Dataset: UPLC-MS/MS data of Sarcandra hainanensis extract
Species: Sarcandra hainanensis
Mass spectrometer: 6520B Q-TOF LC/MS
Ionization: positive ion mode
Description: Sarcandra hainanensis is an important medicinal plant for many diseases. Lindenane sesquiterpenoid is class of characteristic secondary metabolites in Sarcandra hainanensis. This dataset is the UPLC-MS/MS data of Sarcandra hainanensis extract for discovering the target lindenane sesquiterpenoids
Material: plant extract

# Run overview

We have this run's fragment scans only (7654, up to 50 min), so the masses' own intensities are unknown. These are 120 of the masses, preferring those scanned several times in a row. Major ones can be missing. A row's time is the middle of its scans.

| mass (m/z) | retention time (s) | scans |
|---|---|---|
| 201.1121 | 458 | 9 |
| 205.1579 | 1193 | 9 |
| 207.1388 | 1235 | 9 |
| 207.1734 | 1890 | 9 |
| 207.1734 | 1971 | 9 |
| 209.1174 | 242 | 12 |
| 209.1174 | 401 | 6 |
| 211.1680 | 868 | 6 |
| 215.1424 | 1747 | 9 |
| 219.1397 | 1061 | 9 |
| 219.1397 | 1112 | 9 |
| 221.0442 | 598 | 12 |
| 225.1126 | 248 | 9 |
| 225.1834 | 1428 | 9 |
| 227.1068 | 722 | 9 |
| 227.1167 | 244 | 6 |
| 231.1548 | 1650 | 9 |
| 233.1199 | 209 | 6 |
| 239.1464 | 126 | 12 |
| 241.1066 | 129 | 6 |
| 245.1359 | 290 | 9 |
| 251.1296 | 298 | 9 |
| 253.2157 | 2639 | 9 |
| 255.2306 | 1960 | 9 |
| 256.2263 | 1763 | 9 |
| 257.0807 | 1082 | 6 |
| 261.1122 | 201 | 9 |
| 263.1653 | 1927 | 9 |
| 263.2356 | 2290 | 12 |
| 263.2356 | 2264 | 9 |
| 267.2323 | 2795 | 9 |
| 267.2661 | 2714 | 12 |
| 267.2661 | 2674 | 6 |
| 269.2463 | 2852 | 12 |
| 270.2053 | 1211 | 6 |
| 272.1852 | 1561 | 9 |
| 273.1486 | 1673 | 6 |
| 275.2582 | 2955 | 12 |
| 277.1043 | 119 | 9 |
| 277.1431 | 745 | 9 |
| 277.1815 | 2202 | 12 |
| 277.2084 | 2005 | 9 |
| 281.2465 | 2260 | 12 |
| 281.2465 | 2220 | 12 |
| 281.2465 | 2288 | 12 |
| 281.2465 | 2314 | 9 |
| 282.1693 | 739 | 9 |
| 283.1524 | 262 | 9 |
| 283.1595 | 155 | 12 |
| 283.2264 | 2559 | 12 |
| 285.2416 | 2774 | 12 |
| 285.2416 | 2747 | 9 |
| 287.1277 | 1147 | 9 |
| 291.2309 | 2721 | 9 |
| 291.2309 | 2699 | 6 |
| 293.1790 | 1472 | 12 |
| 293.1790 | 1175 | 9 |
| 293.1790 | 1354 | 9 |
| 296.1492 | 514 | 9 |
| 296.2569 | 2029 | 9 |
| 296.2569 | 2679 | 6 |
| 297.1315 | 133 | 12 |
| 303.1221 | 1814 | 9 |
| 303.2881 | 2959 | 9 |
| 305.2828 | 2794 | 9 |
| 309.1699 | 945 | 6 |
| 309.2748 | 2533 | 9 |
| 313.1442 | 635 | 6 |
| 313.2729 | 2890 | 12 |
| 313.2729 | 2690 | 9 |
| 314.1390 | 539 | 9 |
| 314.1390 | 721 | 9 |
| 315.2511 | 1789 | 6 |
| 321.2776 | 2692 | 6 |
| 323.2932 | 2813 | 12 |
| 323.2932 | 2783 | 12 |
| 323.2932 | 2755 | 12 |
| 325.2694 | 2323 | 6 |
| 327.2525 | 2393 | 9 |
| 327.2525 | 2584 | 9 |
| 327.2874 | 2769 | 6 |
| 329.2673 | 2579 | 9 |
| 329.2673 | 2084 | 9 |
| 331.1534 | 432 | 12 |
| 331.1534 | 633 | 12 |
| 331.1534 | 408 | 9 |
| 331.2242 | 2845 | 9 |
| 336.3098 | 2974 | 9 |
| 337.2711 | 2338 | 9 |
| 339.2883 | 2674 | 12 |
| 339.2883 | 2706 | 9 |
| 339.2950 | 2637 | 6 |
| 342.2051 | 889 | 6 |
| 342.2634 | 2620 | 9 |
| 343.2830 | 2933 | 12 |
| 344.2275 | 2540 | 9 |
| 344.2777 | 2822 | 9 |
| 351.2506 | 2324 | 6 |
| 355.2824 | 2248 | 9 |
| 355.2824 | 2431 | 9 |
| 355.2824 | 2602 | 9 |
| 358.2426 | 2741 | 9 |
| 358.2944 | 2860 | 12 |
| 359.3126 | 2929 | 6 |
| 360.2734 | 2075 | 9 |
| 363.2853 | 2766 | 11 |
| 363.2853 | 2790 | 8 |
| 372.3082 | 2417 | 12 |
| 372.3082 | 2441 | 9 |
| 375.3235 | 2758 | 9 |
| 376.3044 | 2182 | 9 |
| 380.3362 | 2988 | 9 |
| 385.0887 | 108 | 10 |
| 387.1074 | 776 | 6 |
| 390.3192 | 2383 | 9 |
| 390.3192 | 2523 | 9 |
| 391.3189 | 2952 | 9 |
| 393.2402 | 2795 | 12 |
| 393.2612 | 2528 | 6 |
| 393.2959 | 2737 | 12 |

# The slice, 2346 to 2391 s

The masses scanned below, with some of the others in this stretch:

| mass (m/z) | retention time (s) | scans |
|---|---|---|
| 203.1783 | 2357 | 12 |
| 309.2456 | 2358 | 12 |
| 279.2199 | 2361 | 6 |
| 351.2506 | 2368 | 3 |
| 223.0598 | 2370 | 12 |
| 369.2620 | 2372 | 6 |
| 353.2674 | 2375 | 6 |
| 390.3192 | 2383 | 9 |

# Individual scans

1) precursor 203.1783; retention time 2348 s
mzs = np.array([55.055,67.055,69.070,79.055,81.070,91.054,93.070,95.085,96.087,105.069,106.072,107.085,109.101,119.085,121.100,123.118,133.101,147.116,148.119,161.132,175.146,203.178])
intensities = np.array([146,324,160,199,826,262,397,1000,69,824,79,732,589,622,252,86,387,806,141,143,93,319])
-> Composition C15H23+; not identified further.
Fragment ions:
- m/z 55.055 C4H7+ loss of C11H16
- m/z 67.055 C5H7+ loss of C10H16
- m/z 69.070 C5H9+ loss of C10H14
- m/z 79.055 C6H7+ loss of C9H16
- m/z 81.070 C6H9+ loss of C9H14
- m/z 91.054 C7H7+ loss of C8H16
- m/z 93.070 C7H9+ loss of C8H14
- m/z 95.085 C7H11+ loss of C8H12
- m/z 105.069 C8H9+ loss of C7H14
- m/z 107.085 C8H11+ loss of C7H12
- m/z 109.101 C8H13+ loss of C7H10
- m/z 119.085 C9H11+ loss of C6H12
- m/z 147.116 C11H15+ loss of C4H8
- m/z 161.132 C12H17+ loss of C3H6
- m/z 175.146 C13H19+ loss of C2H4
- m/z 203.178 C15H23+ precursor

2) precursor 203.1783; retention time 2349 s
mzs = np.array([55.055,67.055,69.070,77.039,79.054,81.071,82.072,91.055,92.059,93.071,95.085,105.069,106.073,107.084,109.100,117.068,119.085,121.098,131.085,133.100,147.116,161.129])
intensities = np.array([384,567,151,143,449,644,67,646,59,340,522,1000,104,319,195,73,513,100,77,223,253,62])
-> Composition C15H23+; not identified further.
Fragment ions:
- m/z 55.055 C4H7+ loss of C11H16
- m/z 67.055 C5H7+ loss of C10H16
- m/z 69.070 C5H9+ loss of C10H14
- m/z 77.039 C6H5+ loss of C9H18
- m/z 79.054 C6H7+ loss of C9H16
- m/z 81.071 C6H9+ loss of C9H14
- m/z 91.055 C7H7+ loss of C8H16
- m/z 93.071 C7H9+ loss of C8H14
- m/z 95.085 C7H11+ loss of C8H12
- m/z 105.069 C8H9+ loss of C7H14
- m/z 107.084 C8H11+ loss of C7H12
- m/z 109.100 C8H13+ loss of C7H10
- m/z 117.068 C9H9+ loss of C6H14
- m/z 119.085 C9H11+ loss of C6H12
- m/z 147.116 C11H15+ loss of C4H8

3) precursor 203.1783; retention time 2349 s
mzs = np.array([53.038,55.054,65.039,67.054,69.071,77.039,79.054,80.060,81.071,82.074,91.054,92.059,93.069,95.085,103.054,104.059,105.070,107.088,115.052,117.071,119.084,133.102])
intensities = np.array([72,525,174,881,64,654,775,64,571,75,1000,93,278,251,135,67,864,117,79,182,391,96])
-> Composition C15H23+; not identified further.
Fragment ions:
- m/z 53.038 C4H5+ loss of C11H18
- m/z 55.054 C4H7+ loss of C11H16
- m/z 65.039 C5H5+ loss of C10H18
- m/z 67.054 C5H7+ loss of C10H16
- m/z 69.071 C5H9+ loss of C10H14
- m/z 77.039 C6H5+ loss of C9H18
- m/z 79.054 C6H7+ loss of C9H16
- m/z 81.071 C6H9+ loss of C9H14
- m/z 91.054 C7H7+ loss of C8H16
- m/z 93.069 C7H9+ loss of C8H14
- m/z 95.085 C7H11+ loss of C8H12
- m/z 103.054 C8H7+ loss of C7H16
- m/z 105.070 C8H9+ loss of C7H14
- m/z 117.071 C9H9+ loss of C6H14
- m/z 119.084 C9H11+ loss of C6H12

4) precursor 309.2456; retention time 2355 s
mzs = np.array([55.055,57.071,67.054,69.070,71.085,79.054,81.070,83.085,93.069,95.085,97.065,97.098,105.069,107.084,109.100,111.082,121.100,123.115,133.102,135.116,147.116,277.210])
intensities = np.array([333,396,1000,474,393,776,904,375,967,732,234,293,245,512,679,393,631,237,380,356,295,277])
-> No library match. No confident formula. Fragments with one fitting formula: 95.085 C7H11+, 83.085 C6H11+, 81.070 C6H9+, 79.054 C6H7+, 71.085 C5H11+, 69.070 C5H9+, 67.054 C5H7+, 57.071 C4H9+, 55.055 C4H7+.

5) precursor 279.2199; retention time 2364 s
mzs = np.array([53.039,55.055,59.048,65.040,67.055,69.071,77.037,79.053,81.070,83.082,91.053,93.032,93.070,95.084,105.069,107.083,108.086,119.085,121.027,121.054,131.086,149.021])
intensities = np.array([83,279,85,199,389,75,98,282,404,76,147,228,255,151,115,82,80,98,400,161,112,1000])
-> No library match. No confident formula. Fragments with one fitting formula: 69.071 C5H9+, 67.055 C5H7+, 59.048 C3H7O+, 55.055 C4H7+, 53.039 C4H5+.

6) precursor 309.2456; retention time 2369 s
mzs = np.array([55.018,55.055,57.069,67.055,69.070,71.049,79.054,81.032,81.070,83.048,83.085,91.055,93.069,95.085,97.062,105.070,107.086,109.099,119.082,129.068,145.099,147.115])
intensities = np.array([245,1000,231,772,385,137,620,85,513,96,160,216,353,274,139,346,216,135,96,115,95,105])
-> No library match. No confident formula. Fragments with one fitting formula: 107.086 C8H11+, 105.070 C8H9+, 83.085 C6H11+, 81.070 C6H9+, 69.070 C5H9+, 67.055 C5H7+, 57.069 C4H9+, 55.055 C4H7+, 55.018 C3H3O+.

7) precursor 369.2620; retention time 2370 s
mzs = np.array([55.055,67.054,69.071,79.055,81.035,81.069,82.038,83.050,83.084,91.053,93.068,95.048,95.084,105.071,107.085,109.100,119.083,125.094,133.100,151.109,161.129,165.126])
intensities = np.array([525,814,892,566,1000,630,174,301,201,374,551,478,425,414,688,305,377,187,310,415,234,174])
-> Ion C21H37O5+, likely [M+H]+ of C21H36O5; structure open.
Fragment ions:
- m/z 55.055 C4H7+
- m/z 67.054 C5H7+
- m/z 69.071 C5H9+
- m/z 79.055 C6H7+
- m/z 81.035 C5H5O+
- m/z 81.069 C6H9+
- m/z 83.050 C5H7O+
- m/z 83.084 C6H11+
- m/z 91.053 C7H7+
- m/z 93.068 C7H9+
- m/z 95.048 C6H7O+
- m/z 95.084 C7H11+
- m/z 105.071 C8H9+
- m/z 107.085 C8H11+
- m/z 109.100 C8H13+
- m/z 125.094 C8H13O+
- m/z 165.126 C11H17O+

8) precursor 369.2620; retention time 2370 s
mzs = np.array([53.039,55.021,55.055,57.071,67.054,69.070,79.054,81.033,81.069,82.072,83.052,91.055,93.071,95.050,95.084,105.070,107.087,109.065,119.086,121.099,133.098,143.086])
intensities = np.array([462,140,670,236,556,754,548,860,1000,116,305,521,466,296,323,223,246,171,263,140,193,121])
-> Ion C21H37O5+, likely [M+H]+ of C21H36O5; structure open.
Fragment ions:
- m/z 53.039 C4H5+
- m/z 55.055 C4H7+
- m/z 57.071 C4H9+
- m/z 67.054 C5H7+
- m/z 69.070 C5H9+
- m/z 79.054 C6H7+
- m/z 81.033 C5H5O+
- m/z 81.069 C6H9+
- m/z 91.055 C7H7+
- m/z 93.071 C7H9+
- m/z 95.050 C6H7O+
- m/z 95.084 C7H11+
- m/z 105.070 C8H9+
- m/z 109.065 C7H9O+
- m/z 119.086 C9H11+
- m/z 143.086 C11H11+

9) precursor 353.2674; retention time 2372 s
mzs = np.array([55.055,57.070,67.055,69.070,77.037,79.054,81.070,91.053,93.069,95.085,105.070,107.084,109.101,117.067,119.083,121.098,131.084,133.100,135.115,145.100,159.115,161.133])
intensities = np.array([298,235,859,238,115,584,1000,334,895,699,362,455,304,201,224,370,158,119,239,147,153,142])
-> Probably MG 18:3, C21H36O4, as [M+H]+.
Fragment ions:
- m/z 55.055 C4H7+
- m/z 57.070 C4H9+
- m/z 67.055 C5H7+
- m/z 69.070 C5H9+
- m/z 77.037 C6H5+
- m/z 79.054 C6H7+
- m/z 81.070 C6H9+
- m/z 91.053 C7H7+
- m/z 93.069 C7H9+
- m/z 95.085 C7H11+
- m/z 105.070 C8H9+
- m/z 107.084 C8H11+
- m/z 109.101 C8H13+
- m/z 135.115 C10H15+
- m/z 159.115 C12H15+
- m/z 161.133 C12H17+ loss of C9H20O4

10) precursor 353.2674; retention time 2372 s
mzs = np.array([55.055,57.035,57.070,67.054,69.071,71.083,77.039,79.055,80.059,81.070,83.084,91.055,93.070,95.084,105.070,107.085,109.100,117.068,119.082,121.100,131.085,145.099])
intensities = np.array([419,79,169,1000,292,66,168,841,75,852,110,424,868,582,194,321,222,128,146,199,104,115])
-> Probably MG 18:3, C21H36O4, as [M+H]+.
Fragment ions:
- m/z 55.055 C4H7+
- m/z 57.070 C4H9+
- m/z 67.054 C5H7+
- m/z 77.039 C6H5+
- m/z 79.055 C6H7+
- m/z 81.070 C6H9+
- m/z 83.084 C6H11+
- m/z 91.055 C7H7+
- m/z 93.070 C7H9+
- m/z 95.084 C7H11+
- m/z 105.070 C8H9+
- m/z 107.085 C8H11+
- m/z 109.100 C8H13+

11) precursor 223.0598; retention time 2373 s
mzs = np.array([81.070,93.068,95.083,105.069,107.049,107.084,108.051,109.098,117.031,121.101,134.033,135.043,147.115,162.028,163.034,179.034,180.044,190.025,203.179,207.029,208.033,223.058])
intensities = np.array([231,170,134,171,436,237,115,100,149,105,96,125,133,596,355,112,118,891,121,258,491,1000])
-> [M+H]+ of C11H10O5; probably Isofraxidin, COc1cc2ccc(=O)oc2c(OC)c1O or a near isomer.

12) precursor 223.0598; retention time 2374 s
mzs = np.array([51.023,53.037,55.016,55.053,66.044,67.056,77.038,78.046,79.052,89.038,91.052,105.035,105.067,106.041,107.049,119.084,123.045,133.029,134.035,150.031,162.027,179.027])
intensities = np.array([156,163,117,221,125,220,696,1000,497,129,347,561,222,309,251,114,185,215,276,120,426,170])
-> Tentatively Fraxidin, COc1cc2ccc(=O)oc2c(O)c1OC or a related isomer (C11H10O5, [M+H]+). Likely class: Coumarins and derivatives.
Candidates for C11H10O5 [M+H]+, with the chance of each:
- Fraxidin, COc1cc2ccc(=O)oc2c(O)c1OC (0.06)
- Isofraxidin, COc1cc2ccc(=O)oc2c(OC)c1O (0.06)
- none of these (0.88)
Fragment ions:
- m/z 51.023 C4H3+ loss of C7H8O5
- m/z 55.016 C3H3O+ loss of C8H8O4
- m/z 55.053 C4H7+ loss of C7H4O5
- m/z 77.038 C6H5+ loss of C5H6O5
- m/z 89.038 C7H5+ loss of C4H6O5
- m/z 91.052 C7H7+ loss of C4H4O5
- m/z 107.049 C7H7O+ loss of C4H4O4
- m/z 123.045 C7H7O2+ loss of C4H4O3
- m/z 133.029 C8H5O2+ loss of C3H6O3

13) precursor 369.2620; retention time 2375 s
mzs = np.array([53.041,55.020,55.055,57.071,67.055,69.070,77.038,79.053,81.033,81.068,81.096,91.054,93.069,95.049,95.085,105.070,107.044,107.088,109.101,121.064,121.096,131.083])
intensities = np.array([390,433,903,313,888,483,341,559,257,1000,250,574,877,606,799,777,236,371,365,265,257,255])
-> Tentative composition C21H37O5+.
Fragment ions:
- m/z 55.055 C4H7+
- m/z 57.071 C4H9+
- m/z 67.055 C5H7+
- m/z 69.070 C5H9+
- m/z 77.038 C6H5+
- m/z 79.053 C6H7+
- m/z 81.033 C5H5O+
- m/z 81.068 C6H9+
- m/z 91.054 C7H7+
- m/z 93.069 C7H9+
- m/z 95.049 C6H7O+
- m/z 95.085 C7H11+
- m/z 105.070 C8H9+
- m/z 109.101 C8H13+
- m/z 121.064 C8H9O+

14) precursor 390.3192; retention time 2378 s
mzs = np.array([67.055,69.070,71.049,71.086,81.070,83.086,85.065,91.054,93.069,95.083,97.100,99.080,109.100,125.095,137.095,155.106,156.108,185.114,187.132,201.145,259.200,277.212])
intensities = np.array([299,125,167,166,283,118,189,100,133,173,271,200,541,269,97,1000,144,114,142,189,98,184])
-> Ion C21H44NO5+, likely [M+NH4]+ of C21H40O5; structure open. Likely class: Fatty Acyls.
Fragment ions:
- m/z 67.055 C5H7+
- m/z 69.070 C5H9+
- m/z 71.049 C4H7O+
- m/z 71.086 C5H11+
- m/z 81.070 C6H9+
- m/z 83.086 C6H11+
- m/z 85.065 C5H9O+
- m/z 91.054 C7H7+
- m/z 93.069 C7H9+
- m/z 97.100 C7H13+
- m/z 99.080 C6H11O+
- m/z 109.100 C8H13+
- m/z 125.095 C8H13O+
- m/z 137.095 C9H13O+
- m/z 155.106 C9H15O2+
- m/z 187.132 C10H19O3+
- m/z 277.212 C18H29O2+

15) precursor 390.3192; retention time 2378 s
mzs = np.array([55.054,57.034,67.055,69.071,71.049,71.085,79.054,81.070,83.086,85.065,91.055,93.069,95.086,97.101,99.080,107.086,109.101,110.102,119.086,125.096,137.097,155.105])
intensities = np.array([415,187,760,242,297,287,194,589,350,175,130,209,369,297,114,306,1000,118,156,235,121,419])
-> Ion C21H44NO5+, likely [M+NH4]+ of C21H40O5; structure open.
Fragment ions:
- m/z 55.054 C4H7+
- m/z 57.034 C3H5O+
- m/z 67.055 C5H7+
- m/z 69.071 C5H9+
- m/z 71.049 C4H7O+
- m/z 71.085 C5H11+
- m/z 79.054 C6H7+
- m/z 81.070 C6H9+
- m/z 83.086 C6H11+
- m/z 85.065 C5H9O+
- m/z 91.055 C7H7+
- m/z 93.069 C7H9+
- m/z 95.086 C7H11+
- m/z 97.101 C7H13+
- m/z 99.080 C6H11O+
- m/z 107.086 C8H11+
- m/z 109.101 C8H13+
- m/z 119.086 C9H11+
- m/z 125.096 C8H13O+
- m/z 155.105 C9H15O2+

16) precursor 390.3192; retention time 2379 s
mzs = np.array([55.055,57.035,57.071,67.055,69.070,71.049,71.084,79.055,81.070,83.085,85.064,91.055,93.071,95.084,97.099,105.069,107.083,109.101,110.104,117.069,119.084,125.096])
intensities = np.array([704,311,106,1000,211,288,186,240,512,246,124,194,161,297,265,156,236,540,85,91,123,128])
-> Ion C21H44NO5+, likely [M+NH4]+ of C21H40O5; structure open.
Fragment ions:
- m/z 55.055 C4H7+
- m/z 57.035 C3H5O+
- m/z 57.071 C4H9+
- m/z 67.055 C5H7+
- m/z 69.070 C5H9+
- m/z 71.049 C4H7O+
- m/z 71.084 C5H11+
- m/z 79.055 C6H7+
- m/z 81.070 C6H9+
- m/z 83.085 C6H11+
- m/z 85.064 C5H9O+
- m/z 91.055 C7H7+
- m/z 93.071 C7H9+
- m/z 95.084 C7H11+
- m/z 97.099 C7H13+
- m/z 105.069 C8H9+
- m/z 109.101 C8H13+
- m/z 117.069 C9H9+
- m/z 119.084 C9H11+
- m/z 125.096 C8H13O+

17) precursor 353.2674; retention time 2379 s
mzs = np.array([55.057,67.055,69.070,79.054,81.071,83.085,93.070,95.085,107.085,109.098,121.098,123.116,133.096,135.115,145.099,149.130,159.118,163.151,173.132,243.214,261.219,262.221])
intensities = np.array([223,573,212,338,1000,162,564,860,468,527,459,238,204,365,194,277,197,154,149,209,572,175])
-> Composition C21H37O4+; not identified further. Likely class: Fatty Acyls.
Fragment ions:
- m/z 67.055 C5H7+
- m/z 69.070 C5H9+
- m/z 79.054 C6H7+
- m/z 83.085 C6H11+
- m/z 93.070 C7H9+
- m/z 95.085 C7H11+
- m/z 107.085 C8H11+
- m/z 123.116 C9H15+
- m/z 135.115 C10H15+
- m/z 173.132 C13H17+
- m/z 261.219 C18H29O+ loss of C3H8O3

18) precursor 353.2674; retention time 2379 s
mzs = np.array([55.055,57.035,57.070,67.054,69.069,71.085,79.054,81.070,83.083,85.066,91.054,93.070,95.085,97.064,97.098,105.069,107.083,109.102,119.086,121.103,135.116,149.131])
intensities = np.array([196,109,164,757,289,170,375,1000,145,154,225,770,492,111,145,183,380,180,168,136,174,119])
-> Probably MG 18:3, C21H36O4, as [M+H]+.
Fragment ions:
- m/z 55.055 C4H7+
- m/z 57.070 C4H9+
- m/z 67.054 C5H7+
- m/z 69.069 C5H9+
- m/z 71.085 C5H11+
- m/z 79.054 C6H7+
- m/z 81.070 C6H9+
- m/z 85.066 C5H9O+
- m/z 91.054 C7H7+
- m/z 93.070 C7H9+
- m/z 95.085 C7H11+
- m/z 97.064 C6H9O+
- m/z 105.069 C8H9+
- m/z 109.102 C8H13+
- m/z 119.086 C9H11+
- m/z 135.116 C10H15+
- m/z 149.131 C11H17+

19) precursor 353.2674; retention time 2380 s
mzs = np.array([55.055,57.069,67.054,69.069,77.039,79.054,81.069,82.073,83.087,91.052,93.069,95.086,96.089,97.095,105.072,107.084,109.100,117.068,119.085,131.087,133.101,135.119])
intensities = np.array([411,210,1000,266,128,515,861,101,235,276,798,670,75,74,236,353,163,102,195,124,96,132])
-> Probably MG 18:3, C21H36O4, as [M+H]+.
Fragment ions:
- m/z 55.055 C4H7+
- m/z 57.069 C4H9+
- m/z 67.054 C5H7+
- m/z 69.069 C5H9+
- m/z 77.039 C6H5+
- m/z 79.054 C6H7+
- m/z 81.069 C6H9+
- m/z 93.069 C7H9+
- m/z 95.086 C7H11+
- m/z 107.084 C8H11+
- m/z 109.100 C8H13+
- m/z 119.085 C9H11+

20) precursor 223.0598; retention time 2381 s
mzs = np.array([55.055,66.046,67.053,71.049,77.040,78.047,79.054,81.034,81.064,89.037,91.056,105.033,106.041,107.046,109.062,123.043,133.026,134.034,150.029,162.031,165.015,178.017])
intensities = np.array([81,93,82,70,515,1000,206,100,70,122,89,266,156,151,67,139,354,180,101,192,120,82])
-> [M+H]+ of C11H10O5; probably Isofraxidin, COc1cc2ccc(=O)oc2c(OC)c1O or a near isomer.
Candidates for C11H10O5 [M+H]+, with the chance of each:
- Isofraxidin, COc1cc2ccc(=O)oc2c(OC)c1O (0.08)
- Fraxidin, COc1cc2ccc(=O)oc2c(O)c1OC (0.08)
- none of these (0.84)
Fragment ions:
- m/z 55.055 C4H7+ loss of C7H4O5
- m/z 67.053 C5H7+ loss of C6H4O5
- m/z 71.049 C4H7O+ loss of C7H4O4
- m/z 81.034 C5H5O+ loss of C6H6O4
- m/z 89.037 C7H5+ loss of C4H6O5
- m/z 105.033 C7H5O+ loss of C4H6O4
- m/z 123.043 C7H7O2+ loss of C4H4O3
- m/z 133.026 C8H5O2+ loss of C3H6O3

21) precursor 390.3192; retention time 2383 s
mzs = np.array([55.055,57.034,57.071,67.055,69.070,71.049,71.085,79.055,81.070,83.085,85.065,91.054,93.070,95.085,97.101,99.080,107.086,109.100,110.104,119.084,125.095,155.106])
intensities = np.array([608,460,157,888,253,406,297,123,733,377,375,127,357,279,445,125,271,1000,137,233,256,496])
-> Ion C21H44NO5+, likely [M+NH4]+ of C21H40O5; structure open.
Fragment ions:
- m/z 55.055 C4H7+
- m/z 57.034 C3H5O+
- m/z 57.071 C4H9+
- m/z 67.055 C5H7+
- m/z 69.070 C5H9+
- m/z 71.049 C4H7O+
- m/z 71.085 C5H11+
- m/z 79.055 C6H7+
- m/z 81.070 C6H9+
- m/z 83.085 C6H11+
- m/z 85.065 C5H9O+
- m/z 91.054 C7H7+
- m/z 93.070 C7H9+
- m/z 95.085 C7H11+
- m/z 97.101 C7H13+
- m/z 99.080 C6H11O+
- m/z 107.086 C8H11+
- m/z 109.100 C8H13+
- m/z 119.084 C9H11+
- m/z 125.095 C8H13O+
- m/z 155.106 C9H15O2+

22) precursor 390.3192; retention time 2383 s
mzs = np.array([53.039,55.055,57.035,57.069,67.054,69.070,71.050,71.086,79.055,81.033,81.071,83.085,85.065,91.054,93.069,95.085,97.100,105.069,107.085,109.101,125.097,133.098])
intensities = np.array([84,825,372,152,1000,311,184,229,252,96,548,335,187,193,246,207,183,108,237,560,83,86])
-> Ion C21H44NO5+, likely [M+NH4]+ of C21H40O5; structure open.
Fragment ions:
- m/z 53.039 C4H5+
- m/z 55.055 C4H7+
- m/z 57.035 C3H5O+
- m/z 57.069 C4H9+
- m/z 67.054 C5H7+
- m/z 69.070 C5H9+
- m/z 71.050 C4H7O+
- m/z 71.086 C5H11+
- m/z 79.055 C6H7+
- m/z 81.033 C5H5O+
- m/z 81.071 C6H9+
- m/z 83.085 C6H11+
- m/z 85.065 C5H9O+
- m/z 91.054 C7H7+
- m/z 93.069 C7H9+
- m/z 95.085 C7H11+
- m/z 97.100 C7H13+
- m/z 105.069 C8H9+
- m/z 107.085 C8H11+
- m/z 109.101 C8H13+
- m/z 125.097 C8H13O+

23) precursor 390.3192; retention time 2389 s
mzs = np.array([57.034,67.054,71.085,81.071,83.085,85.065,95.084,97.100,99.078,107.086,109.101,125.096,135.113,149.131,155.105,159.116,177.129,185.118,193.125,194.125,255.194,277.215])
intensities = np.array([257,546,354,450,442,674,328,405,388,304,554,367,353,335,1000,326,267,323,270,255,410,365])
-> Ion C21H44NO5+, likely [M+NH4]+ of C21H40O5; structure open.
Fragment ions:
- m/z 57.034 C3H5O+
- m/z 67.054 C5H7+
- m/z 71.085 C5H11+
- m/z 81.071 C6H9+
- m/z 83.085 C6H11+
- m/z 85.065 C5H9O+
- m/z 95.084 C7H11+
- m/z 97.100 C7H13+
- m/z 107.086 C8H11+
- m/z 109.101 C8H13+
- m/z 125.096 C8H13O+
- m/z 149.131 C11H17+
- m/z 155.105 C9H15O2+
- m/z 159.116 C12H15+
- m/z 185.118 C10H17O3+
- m/z 277.215 C18H29O2+

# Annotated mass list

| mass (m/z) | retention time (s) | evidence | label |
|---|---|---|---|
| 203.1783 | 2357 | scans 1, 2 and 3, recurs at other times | C15H23+ (perhaps background, or a peak's tail) |
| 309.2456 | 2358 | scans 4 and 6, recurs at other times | unknown (perhaps background, or a peak's tail) |
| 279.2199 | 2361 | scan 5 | unknown |
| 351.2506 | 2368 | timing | probably [M+H-H2O]+ of the molecule that gives 369.2620 (C21H36O5) |
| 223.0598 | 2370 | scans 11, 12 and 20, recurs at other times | likely Isofraxidin or an isomer, C11H10O5 [M+H]+ (perhaps background, or a peak's tail) |
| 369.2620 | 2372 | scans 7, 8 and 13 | probably C21H36O5 [M+H]+ |
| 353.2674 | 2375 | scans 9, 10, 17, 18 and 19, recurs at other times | likely MG 18:3, C21H36O4 [M+H]+ (perhaps background, or a peak's tail) |
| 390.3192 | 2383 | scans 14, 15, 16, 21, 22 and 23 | probably C21H40O5 [M+NH4]+ |

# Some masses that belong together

- At 2372 s, 2 masses probably come from one molecule, C21H36O5: 369.2620 [M+H]+ and 351.2506 [M+H-H2O]+.